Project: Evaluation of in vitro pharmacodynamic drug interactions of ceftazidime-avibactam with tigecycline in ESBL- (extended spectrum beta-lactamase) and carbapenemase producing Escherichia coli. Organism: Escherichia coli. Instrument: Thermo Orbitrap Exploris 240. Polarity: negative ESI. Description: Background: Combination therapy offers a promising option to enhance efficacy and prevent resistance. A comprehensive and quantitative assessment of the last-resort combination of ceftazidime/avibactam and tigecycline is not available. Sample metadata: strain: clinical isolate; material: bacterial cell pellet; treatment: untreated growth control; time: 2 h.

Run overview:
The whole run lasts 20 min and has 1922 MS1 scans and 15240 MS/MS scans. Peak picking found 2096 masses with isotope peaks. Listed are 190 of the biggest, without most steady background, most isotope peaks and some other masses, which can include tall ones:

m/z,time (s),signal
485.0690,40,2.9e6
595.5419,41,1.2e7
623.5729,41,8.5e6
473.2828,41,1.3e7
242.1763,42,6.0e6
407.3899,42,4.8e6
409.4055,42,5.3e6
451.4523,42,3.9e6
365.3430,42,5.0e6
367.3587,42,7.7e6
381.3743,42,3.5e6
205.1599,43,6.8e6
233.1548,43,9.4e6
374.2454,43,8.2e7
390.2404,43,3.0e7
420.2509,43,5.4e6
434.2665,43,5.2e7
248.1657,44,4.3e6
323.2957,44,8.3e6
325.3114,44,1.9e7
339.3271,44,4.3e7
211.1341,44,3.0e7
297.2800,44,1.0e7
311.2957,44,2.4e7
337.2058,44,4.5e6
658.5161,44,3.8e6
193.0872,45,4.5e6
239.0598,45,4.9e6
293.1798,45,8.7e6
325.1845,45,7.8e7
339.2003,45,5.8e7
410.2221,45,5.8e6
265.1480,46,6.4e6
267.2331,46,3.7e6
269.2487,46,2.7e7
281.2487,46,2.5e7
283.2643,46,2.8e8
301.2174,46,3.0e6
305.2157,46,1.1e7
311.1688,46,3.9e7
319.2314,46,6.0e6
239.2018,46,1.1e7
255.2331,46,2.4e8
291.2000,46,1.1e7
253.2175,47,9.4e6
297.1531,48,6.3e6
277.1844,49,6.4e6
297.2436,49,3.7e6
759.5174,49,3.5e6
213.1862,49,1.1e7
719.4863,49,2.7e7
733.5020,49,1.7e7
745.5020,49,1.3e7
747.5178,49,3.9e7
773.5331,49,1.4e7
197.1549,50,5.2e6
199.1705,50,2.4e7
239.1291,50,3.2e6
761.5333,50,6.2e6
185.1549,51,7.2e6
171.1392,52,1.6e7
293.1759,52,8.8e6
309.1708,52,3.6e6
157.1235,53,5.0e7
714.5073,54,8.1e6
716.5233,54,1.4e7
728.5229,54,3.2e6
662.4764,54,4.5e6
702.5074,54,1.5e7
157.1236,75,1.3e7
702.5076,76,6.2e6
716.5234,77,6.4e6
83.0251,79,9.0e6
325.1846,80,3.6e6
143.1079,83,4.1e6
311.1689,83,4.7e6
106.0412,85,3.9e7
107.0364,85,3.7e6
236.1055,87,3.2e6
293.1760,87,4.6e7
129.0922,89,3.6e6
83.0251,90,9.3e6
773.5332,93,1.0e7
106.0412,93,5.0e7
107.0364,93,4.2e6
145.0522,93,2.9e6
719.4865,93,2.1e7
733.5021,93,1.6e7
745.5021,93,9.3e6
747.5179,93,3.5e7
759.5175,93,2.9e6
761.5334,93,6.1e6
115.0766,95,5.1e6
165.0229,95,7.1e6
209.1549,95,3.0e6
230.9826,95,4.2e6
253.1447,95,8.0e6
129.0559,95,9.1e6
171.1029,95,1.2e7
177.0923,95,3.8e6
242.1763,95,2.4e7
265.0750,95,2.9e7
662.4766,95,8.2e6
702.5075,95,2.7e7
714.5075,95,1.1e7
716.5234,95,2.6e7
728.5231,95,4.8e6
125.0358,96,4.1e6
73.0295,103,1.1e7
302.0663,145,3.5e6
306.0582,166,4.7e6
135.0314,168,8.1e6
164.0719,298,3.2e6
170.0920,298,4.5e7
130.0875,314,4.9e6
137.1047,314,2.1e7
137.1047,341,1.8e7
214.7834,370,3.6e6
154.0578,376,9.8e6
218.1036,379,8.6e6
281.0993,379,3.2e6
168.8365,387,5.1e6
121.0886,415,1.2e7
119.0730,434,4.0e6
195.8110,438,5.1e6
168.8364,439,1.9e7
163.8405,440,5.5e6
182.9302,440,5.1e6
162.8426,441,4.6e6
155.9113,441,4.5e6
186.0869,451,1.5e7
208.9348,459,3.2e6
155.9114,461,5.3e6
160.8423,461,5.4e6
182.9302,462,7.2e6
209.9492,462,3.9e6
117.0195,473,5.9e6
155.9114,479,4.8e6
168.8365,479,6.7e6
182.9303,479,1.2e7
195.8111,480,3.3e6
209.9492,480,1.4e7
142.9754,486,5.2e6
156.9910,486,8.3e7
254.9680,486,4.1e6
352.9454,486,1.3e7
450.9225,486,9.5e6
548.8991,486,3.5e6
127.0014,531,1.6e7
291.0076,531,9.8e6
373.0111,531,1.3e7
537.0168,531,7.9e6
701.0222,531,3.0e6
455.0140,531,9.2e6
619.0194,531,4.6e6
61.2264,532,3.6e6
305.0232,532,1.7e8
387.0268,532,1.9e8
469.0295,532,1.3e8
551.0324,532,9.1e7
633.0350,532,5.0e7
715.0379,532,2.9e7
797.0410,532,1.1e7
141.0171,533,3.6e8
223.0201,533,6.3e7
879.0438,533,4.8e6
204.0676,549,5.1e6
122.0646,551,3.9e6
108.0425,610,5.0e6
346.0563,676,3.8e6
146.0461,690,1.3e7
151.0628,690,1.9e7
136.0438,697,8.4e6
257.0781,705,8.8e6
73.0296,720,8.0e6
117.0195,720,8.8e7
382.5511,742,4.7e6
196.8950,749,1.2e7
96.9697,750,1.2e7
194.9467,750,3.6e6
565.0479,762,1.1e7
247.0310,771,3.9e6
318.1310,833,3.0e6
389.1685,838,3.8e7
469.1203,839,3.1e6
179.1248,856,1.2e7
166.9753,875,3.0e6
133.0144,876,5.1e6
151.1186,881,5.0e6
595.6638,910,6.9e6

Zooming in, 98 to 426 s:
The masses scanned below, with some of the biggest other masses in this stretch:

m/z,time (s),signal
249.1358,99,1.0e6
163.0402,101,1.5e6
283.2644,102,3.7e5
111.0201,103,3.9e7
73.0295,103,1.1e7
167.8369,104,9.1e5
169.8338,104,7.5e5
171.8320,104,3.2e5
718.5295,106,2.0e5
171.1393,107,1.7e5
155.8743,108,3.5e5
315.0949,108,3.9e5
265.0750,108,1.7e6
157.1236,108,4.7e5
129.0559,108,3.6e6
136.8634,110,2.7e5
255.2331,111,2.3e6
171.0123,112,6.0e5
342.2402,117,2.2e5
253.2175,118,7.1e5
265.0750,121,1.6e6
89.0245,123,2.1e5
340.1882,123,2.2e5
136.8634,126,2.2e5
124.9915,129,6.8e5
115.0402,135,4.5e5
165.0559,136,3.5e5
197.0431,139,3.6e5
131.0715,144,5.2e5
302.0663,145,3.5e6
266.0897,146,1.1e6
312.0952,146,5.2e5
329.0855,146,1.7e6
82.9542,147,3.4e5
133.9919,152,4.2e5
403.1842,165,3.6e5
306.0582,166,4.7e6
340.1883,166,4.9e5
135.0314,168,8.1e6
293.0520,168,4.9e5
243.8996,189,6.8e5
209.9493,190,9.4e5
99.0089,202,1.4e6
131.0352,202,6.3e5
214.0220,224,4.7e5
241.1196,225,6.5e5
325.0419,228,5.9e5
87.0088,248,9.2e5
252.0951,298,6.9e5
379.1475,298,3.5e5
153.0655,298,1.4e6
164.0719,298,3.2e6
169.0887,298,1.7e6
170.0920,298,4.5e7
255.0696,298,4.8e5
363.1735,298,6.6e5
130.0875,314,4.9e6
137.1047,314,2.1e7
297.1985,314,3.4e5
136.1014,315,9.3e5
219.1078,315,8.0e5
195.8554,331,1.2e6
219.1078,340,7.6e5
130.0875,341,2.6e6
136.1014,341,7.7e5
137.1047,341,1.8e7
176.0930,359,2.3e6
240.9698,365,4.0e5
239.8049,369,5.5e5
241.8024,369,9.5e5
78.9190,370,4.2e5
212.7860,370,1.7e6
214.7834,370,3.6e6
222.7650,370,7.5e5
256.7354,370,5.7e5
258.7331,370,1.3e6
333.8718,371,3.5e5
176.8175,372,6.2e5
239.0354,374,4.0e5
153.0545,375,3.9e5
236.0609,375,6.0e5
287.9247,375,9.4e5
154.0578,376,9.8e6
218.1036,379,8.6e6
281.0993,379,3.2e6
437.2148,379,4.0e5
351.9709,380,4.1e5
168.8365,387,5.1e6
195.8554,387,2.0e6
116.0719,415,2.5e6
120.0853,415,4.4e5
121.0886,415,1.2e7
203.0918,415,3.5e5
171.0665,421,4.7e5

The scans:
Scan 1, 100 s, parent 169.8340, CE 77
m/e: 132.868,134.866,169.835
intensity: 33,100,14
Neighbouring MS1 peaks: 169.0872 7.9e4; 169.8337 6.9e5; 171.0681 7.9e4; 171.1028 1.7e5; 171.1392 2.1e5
Likely inorganic or metal-containing ion.

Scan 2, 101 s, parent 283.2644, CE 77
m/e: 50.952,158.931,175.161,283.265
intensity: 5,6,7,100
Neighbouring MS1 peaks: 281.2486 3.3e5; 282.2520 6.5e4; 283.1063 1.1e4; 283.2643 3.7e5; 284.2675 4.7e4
Ion formula C18H35O2-; adduct and structure open.

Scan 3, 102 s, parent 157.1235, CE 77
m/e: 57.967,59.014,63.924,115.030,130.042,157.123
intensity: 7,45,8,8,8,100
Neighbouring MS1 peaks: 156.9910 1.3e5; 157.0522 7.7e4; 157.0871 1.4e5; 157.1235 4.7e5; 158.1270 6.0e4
C9H17O2-; most likely C9H18O2 as [M-H]-. No structure assigned.
Annotated peaks:
59.014 = C2H3O2- (loss of C7H14)
157.123 = C9H17O2- precursor
Structure candidates for C9H18O2 [M-H]-, most likely first:
Heptyl acetate, CCCCCCCOC(C)=O: 31%
none of these: 69%

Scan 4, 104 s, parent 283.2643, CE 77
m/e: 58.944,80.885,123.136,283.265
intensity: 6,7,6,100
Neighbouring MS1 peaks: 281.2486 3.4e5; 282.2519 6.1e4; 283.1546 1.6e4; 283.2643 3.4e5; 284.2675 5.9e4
Ion formula C18H35O2-; adduct and structure open.

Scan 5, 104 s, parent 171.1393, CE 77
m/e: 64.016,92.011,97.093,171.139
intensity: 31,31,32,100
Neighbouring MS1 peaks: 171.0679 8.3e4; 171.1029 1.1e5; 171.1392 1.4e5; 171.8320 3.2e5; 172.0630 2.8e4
Ion formula C10H19O2-; adduct and structure open. The spectrum may be mixed.

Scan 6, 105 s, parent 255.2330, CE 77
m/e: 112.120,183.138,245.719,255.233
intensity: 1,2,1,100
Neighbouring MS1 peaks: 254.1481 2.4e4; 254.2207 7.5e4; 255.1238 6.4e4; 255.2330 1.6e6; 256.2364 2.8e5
Ion formula C16H31O2-; adduct and structure open. May be an in-source fragment.

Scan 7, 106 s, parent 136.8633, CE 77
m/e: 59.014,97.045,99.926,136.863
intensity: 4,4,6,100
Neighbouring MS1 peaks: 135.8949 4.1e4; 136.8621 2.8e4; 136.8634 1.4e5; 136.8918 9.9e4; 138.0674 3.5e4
Likely inorganic or metal-containing ion. This scan alone may not settle the call. The spectrum may be mixed.

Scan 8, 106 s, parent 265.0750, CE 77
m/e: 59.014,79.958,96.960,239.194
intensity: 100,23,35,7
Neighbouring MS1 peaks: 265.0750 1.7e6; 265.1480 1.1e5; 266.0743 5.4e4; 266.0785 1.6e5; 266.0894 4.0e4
Best ion formula, uncertain: C10H17O6S-. This scan alone may not settle the call.
Annotated peaks:
59.014 = C2H3O2-
96.960 = HO4S-

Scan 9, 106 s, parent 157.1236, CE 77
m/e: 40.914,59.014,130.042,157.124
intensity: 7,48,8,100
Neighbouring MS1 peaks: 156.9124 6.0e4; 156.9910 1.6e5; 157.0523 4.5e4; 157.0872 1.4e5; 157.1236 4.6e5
C9H17O2-; most likely C9H18O2 as [M-H]-. No structure assigned.
Annotated peaks:
59.014 = C2H3O2- (loss of C7H14)
157.124 = C9H17O2- precursor
Structure candidates for C9H18O2 [M-H]-, most likely first:
Heptyl acetate, CCCCCCCOC(C)=O: 28%
none of these: 72%

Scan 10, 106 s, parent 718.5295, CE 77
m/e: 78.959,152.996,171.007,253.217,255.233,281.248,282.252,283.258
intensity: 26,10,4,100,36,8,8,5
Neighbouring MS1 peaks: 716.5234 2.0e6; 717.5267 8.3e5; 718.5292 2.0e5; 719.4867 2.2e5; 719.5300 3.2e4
Likely the lipid PE 34:1 (C39H76NO8P, [M-H]-). The selected precursor is its M+2 isotope peak.

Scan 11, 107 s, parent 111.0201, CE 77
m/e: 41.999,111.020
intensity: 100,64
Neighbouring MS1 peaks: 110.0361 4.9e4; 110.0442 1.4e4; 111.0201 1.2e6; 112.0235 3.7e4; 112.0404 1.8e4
Ion formula C4H3N2O2-; adduct and structure open. This scan alone may not settle the call.
Annotated peaks:
41.999 = CNO- (loss of C3H3NO)
111.020 = C4H3N2O2- precursor

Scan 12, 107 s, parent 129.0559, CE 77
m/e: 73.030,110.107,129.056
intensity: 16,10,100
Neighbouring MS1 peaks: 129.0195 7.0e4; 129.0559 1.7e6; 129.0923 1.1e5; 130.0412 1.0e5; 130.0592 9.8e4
Ion formula C6H9O3-; adduct and structure open. This scan alone may not settle the call.
Annotated peaks:
73.030 = C3H5O2- (loss of C3H4O)
129.056 = C6H9O3- precursor

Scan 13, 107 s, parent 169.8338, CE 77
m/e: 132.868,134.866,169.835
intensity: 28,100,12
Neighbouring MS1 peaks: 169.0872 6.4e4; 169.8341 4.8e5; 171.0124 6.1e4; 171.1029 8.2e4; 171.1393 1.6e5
Likely inorganic or metal-containing ion. This scan alone may not settle the call.

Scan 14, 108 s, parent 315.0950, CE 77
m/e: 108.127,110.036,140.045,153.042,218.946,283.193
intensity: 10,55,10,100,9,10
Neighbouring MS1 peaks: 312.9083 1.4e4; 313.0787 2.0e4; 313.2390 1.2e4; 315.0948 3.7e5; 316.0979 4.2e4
Ion formula C11H15N4O7-; adduct and structure open.
Annotated peaks:
110.036 = C4H4N3O-
153.042 = C5H5N4O2-

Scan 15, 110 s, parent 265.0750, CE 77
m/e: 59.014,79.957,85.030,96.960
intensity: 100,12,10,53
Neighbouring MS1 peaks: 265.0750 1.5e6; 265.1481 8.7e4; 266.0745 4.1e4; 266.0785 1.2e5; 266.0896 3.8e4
C10H17O6S-; most likely C10H18O6S as [M-H]-. No structure assigned. This scan alone may not settle the call.
Annotated peaks:
59.014 = C2H3O2-
85.030 = C4H5O2-
96.960 = HO4S-

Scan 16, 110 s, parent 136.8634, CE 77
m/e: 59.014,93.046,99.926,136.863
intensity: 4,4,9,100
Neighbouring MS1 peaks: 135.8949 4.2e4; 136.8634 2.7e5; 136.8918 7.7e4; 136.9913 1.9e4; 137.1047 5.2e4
Likely inorganic or metal-containing ion. This scan alone may not settle the call.

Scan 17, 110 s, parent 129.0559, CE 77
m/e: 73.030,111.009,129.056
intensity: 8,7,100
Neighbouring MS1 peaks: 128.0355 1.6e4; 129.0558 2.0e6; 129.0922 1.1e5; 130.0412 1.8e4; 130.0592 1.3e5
C6H9O3-; most likely C6H10O3 as [M-H]-. No structure assigned.
Annotated peaks:
73.030 = C3H5O2- (loss of C3H4O)
129.056 = C6H9O3- precursor

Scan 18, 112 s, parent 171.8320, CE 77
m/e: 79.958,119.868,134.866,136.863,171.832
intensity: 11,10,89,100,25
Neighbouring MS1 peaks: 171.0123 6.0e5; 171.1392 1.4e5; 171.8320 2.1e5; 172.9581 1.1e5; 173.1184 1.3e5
Likely inorganic or metal-containing ion. This scan alone may not settle the call.

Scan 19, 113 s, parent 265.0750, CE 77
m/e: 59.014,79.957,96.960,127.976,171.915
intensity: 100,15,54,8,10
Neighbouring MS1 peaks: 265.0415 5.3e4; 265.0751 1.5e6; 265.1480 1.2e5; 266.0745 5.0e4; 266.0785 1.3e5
C10H17O6S-; most likely C10H18O6S as [M-H]-. No structure assigned. This scan alone may not settle the call.
Annotated peaks:
59.014 = C2H3O2-
96.960 = HO4S-

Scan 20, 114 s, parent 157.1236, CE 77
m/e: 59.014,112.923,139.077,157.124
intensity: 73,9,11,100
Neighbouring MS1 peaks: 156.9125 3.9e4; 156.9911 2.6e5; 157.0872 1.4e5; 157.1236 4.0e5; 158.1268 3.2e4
C9H17O2-; most likely C9H18O2 as [M-H]-. No structure assigned. The spectrum may be mixed.
Annotated peaks:
59.014 = C2H3O2- (loss of C7H14)
157.124 = C9H17O2- precursor
Structure candidates for C9H18O2 [M-H]-, most likely first:
Heptyl acetate, CCCCCCCOC(C)=O: 28%
none of these: 72%

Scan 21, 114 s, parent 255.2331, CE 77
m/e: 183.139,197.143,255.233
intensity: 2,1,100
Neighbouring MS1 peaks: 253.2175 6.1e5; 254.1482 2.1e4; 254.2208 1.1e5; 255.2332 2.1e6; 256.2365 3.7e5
Ion formula C16H31O2-; adduct and structure open. This scan alone may not settle the call.
Annotated peaks:
183.139 = C11H19O2- (loss of C5H12)
255.233 = C16H31O2- precursor
Structure candidates for C16H32O2 [M-H]-, most likely first:
Palmitic acid, CCCCCCCCCCCCCCCC(=O)O: 30%
none of these: 70%

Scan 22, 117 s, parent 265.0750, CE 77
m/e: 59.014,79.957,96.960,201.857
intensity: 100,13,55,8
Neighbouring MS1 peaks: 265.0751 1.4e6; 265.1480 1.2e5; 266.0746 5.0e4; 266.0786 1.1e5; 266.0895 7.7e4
C10H17O6S-; most likely C10H18O6S as [M-H]-. No structure assigned. This scan alone may not settle the call.
Annotated peaks:
59.014 = C2H3O2-
96.960 = HO4S-

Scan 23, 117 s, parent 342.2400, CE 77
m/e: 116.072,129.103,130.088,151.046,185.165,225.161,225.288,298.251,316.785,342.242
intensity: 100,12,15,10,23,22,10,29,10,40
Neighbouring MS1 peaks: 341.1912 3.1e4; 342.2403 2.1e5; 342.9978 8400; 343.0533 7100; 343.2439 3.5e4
Ion formula C17H32N3O4-; adduct and structure open.
Annotated peaks:
116.072 = C5H10NO2-
129.103 = C6H13N2O-
130.088 = C6H12NO2-
185.165 = C10H21N2O-
225.161 = C12H21N2O2-
298.251 = C16H32N3O2- (loss of CO2)
342.242 = C17H32N3O4- precursor

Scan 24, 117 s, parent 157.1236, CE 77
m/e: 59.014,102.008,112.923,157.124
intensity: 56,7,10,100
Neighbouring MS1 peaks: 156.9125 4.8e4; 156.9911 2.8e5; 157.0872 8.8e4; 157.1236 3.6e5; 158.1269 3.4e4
C9H17O2-; most likely C9H18O2 as [M-H]-. No structure assigned. The spectrum may be mixed.
Annotated peaks:
59.014 = C2H3O2- (loss of C7H14)
157.124 = C9H17O2- precursor
Structure candidates for C9H18O2 [M-H]-, most likely first:
Heptyl acetate, CCCCCCCOC(C)=O: 28%
none of these: 72%

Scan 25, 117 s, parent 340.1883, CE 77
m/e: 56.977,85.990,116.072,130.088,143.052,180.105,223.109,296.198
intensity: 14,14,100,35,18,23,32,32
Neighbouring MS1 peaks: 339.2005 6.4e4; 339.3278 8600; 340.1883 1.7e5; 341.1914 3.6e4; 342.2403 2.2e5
Losses from the precursor: CO2 to 296.198. Candidate ion formulas, none certain: C16H26N3O5-, score 0.73. Top candidate: [M-H]- of C16H27N3O5. Under C16H26N3O5-: peaks explained: 296.198 C15H26N3O3-, 223.109 C11H15N2O3-, 130.088 C6H12NO2-, 116.072 C5H10NO2-.

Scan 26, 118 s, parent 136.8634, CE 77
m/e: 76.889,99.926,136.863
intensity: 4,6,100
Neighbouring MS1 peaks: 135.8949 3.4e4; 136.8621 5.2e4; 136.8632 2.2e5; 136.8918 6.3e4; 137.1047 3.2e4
Likely inorganic or metal-containing ion. This scan alone may not settle the call. The spectrum may be mixed.

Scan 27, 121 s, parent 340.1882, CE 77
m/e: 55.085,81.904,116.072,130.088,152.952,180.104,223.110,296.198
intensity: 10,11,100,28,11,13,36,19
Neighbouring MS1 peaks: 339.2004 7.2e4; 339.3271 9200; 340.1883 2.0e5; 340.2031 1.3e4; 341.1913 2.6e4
Ion formula C16H26N3O5-; adduct and structure open.
Annotated peaks:
116.072 = C5H10NO2-
130.088 = C6H12NO2-
180.104 = C10H14NO2-
223.110 = C11H15N2O3-
296.198 = C15H26N3O3- (loss of CO2)

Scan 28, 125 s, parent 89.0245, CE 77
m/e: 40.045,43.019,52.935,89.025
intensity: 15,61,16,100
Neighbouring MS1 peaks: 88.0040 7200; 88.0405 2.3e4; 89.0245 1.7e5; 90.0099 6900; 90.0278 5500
Ion formula C3H5O3-; adduct and structure open.
Annotated peaks:
43.019 = C2H3O- (loss of CH2O2)
89.025 = C3H5O3- precursor

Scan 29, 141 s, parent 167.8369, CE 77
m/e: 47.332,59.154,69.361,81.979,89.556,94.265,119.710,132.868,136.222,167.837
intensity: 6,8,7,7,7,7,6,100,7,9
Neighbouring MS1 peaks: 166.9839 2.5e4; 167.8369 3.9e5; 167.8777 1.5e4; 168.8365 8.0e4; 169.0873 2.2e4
Likely inorganic or metal-containing ion. This scan alone may not settle the call.

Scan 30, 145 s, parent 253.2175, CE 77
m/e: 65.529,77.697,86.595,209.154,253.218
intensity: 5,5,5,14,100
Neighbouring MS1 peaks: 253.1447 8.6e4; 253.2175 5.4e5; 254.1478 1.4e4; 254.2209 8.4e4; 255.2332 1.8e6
Ion formula C16H29O2-; adduct and structure open. This scan alone may not settle the call.

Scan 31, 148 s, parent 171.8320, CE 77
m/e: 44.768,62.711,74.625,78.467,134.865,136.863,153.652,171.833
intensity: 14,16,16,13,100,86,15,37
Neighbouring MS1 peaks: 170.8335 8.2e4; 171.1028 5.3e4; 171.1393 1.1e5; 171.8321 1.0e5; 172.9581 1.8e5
Likely inorganic or metal-containing ion. This scan alone may not settle the call.

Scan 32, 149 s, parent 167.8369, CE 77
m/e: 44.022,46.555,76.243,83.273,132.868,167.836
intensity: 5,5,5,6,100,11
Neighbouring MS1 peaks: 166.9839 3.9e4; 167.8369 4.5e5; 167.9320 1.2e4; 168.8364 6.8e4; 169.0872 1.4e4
Likely inorganic or metal-containing ion. This scan alone may not settle the call.

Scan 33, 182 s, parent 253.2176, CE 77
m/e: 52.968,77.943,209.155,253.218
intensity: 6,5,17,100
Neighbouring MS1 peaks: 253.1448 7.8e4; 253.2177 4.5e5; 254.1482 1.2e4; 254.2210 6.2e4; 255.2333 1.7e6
Ion formula C16H29O2-; adduct and structure open. May be an in-source fragment.
Annotated peaks:
209.155 = C13H21O2- (loss of C3H8)
253.218 = C16H29O2- precursor

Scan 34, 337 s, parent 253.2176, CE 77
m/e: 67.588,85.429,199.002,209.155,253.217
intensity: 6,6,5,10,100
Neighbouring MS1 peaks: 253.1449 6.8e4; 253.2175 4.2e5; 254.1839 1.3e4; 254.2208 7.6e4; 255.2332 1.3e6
Ion formula C16H29O2-; adduct and structure open. This scan alone may not settle the call.

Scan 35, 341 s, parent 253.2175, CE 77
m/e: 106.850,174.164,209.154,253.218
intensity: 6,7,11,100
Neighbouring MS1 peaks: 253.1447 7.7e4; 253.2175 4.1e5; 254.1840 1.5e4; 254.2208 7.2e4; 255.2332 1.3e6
C16H29O2-; most likely C16H30O2 as [M-H]-. No structure assigned.

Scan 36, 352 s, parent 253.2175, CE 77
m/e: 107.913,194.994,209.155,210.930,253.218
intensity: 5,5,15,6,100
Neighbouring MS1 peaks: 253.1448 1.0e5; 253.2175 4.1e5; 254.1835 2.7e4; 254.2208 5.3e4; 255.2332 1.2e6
A weak lead: FA 16:1, C16H30O2, [M-H]-.

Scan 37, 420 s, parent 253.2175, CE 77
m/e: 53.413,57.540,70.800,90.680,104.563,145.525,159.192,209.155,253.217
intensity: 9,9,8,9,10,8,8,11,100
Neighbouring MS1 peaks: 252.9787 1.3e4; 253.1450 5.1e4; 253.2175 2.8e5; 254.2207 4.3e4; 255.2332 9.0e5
Ion formula C16H29O2-; adduct and structure open. This scan alone may not settle the call.

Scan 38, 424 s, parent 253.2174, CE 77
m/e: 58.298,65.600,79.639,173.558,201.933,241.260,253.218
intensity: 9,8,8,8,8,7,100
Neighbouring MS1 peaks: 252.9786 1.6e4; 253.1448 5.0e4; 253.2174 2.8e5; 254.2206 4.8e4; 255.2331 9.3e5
Ion formula C16H29O2-; adduct and structure open. This scan alone may not settle the call.

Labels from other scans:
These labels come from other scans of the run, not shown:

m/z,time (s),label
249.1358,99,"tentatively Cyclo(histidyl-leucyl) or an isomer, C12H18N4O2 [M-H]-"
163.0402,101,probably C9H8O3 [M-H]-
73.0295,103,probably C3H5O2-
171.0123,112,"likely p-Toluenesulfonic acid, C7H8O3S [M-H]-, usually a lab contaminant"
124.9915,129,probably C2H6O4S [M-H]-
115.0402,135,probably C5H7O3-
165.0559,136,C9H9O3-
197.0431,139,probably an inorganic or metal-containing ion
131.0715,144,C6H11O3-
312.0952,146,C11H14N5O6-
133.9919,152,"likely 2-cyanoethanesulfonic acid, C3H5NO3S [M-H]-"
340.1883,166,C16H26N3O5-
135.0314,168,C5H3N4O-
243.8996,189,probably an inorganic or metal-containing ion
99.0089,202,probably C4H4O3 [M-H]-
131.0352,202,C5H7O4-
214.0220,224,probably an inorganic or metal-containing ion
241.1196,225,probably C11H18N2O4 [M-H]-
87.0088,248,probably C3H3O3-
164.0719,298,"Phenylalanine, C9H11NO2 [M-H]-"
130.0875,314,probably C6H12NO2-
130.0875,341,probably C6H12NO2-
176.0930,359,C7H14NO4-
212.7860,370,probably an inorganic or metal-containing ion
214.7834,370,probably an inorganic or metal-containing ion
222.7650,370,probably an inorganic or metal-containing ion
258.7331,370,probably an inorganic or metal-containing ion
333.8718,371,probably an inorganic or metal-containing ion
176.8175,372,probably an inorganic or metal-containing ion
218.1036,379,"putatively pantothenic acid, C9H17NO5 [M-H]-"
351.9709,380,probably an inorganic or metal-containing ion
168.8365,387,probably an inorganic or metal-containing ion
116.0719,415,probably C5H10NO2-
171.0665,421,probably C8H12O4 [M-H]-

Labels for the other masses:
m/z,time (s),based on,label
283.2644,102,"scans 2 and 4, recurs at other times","probably C18H35O2- (perhaps background, or a peak's tail)"
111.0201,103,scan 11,probably C4H3N2O2-
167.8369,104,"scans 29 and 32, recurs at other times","probably an inorganic or metal-containing ion (perhaps background, or a peak's tail)"
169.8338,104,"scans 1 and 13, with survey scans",probably an isotope peak of 167.8369
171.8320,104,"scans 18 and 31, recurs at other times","probably an inorganic or metal-containing ion (perhaps background, or a peak's tail)"
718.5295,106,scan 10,perhaps an isotope peak of C39H75NO8P-
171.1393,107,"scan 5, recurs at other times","probably C10H19O2- (the spectrum may be mixed) (perhaps background, or a peak's tail)"
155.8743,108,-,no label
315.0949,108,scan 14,C11H15N4O7-
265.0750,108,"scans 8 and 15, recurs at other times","probably C10H18O6S [M-H]- (perhaps background, or a peak's tail)"
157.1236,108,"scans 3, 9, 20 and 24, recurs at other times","probably C9H18O2 [M-H]- (perhaps background, or a peak's tail)"
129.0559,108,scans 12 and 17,probably C6H10O3 [M-H]-
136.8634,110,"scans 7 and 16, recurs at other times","probably an inorganic or metal-containing ion (perhaps background, or a peak's tail)"
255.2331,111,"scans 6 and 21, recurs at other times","probably C16H31O2- (perhaps background, or a peak's tail)"
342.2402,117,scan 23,C17H32N3O4-
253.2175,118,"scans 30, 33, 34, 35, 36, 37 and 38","tentatively FA 16:1, C16H30O2 [M-H]-"
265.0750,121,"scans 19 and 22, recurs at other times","probably C10H18O6S [M-H]- (perhaps background, or a peak's tail)"
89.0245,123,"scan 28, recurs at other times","C3H5O3- (perhaps background, or a peak's tail)"
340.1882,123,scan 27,C16H26N3O5-
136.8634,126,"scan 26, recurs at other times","probably an inorganic or metal-containing ion (perhaps background, or a peak's tail)"
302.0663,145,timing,probably [M+Cl]- of the molecule that gives 312.0952 (C10H13N5O4)
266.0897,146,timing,probably [M-H]- of the molecule that gives 312.0952 (C10H13N5O4)
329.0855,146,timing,probably [M+NO3]- of the molecule that gives 312.0952 (C10H13N5O4)
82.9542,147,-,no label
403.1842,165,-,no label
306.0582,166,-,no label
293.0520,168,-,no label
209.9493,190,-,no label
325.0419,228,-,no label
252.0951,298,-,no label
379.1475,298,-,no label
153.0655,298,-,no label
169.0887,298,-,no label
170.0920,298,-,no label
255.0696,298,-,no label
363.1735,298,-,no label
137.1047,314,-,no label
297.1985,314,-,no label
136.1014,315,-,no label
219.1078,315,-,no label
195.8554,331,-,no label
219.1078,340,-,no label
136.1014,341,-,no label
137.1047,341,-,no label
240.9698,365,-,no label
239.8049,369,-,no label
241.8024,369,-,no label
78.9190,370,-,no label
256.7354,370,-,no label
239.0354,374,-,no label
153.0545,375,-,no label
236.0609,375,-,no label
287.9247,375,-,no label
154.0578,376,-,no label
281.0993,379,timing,probably [M+NO3]- of the molecule that gives 218.1036 (putatively pantothenic acid)
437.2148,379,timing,probably [2M-H]- of the molecule that gives 218.1036 (putatively pantothenic acid)
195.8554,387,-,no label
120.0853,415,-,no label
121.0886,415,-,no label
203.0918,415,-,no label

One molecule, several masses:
- At 146 s, 4 masses probably come from one molecule, C10H13N5O4: 312.0952 [M+HCOO]-, 266.0897 [M-H]-, 302.0663 [M+Cl]- and 329.0855 [M+NO3]-.
- At 379 s, 3 masses probably come from one molecule, putatively pantothenic acid (C9H17NO5): 218.1036 [M-H]-, 281.0993 [M+NO3]- and 437.2148 [2M-H]-.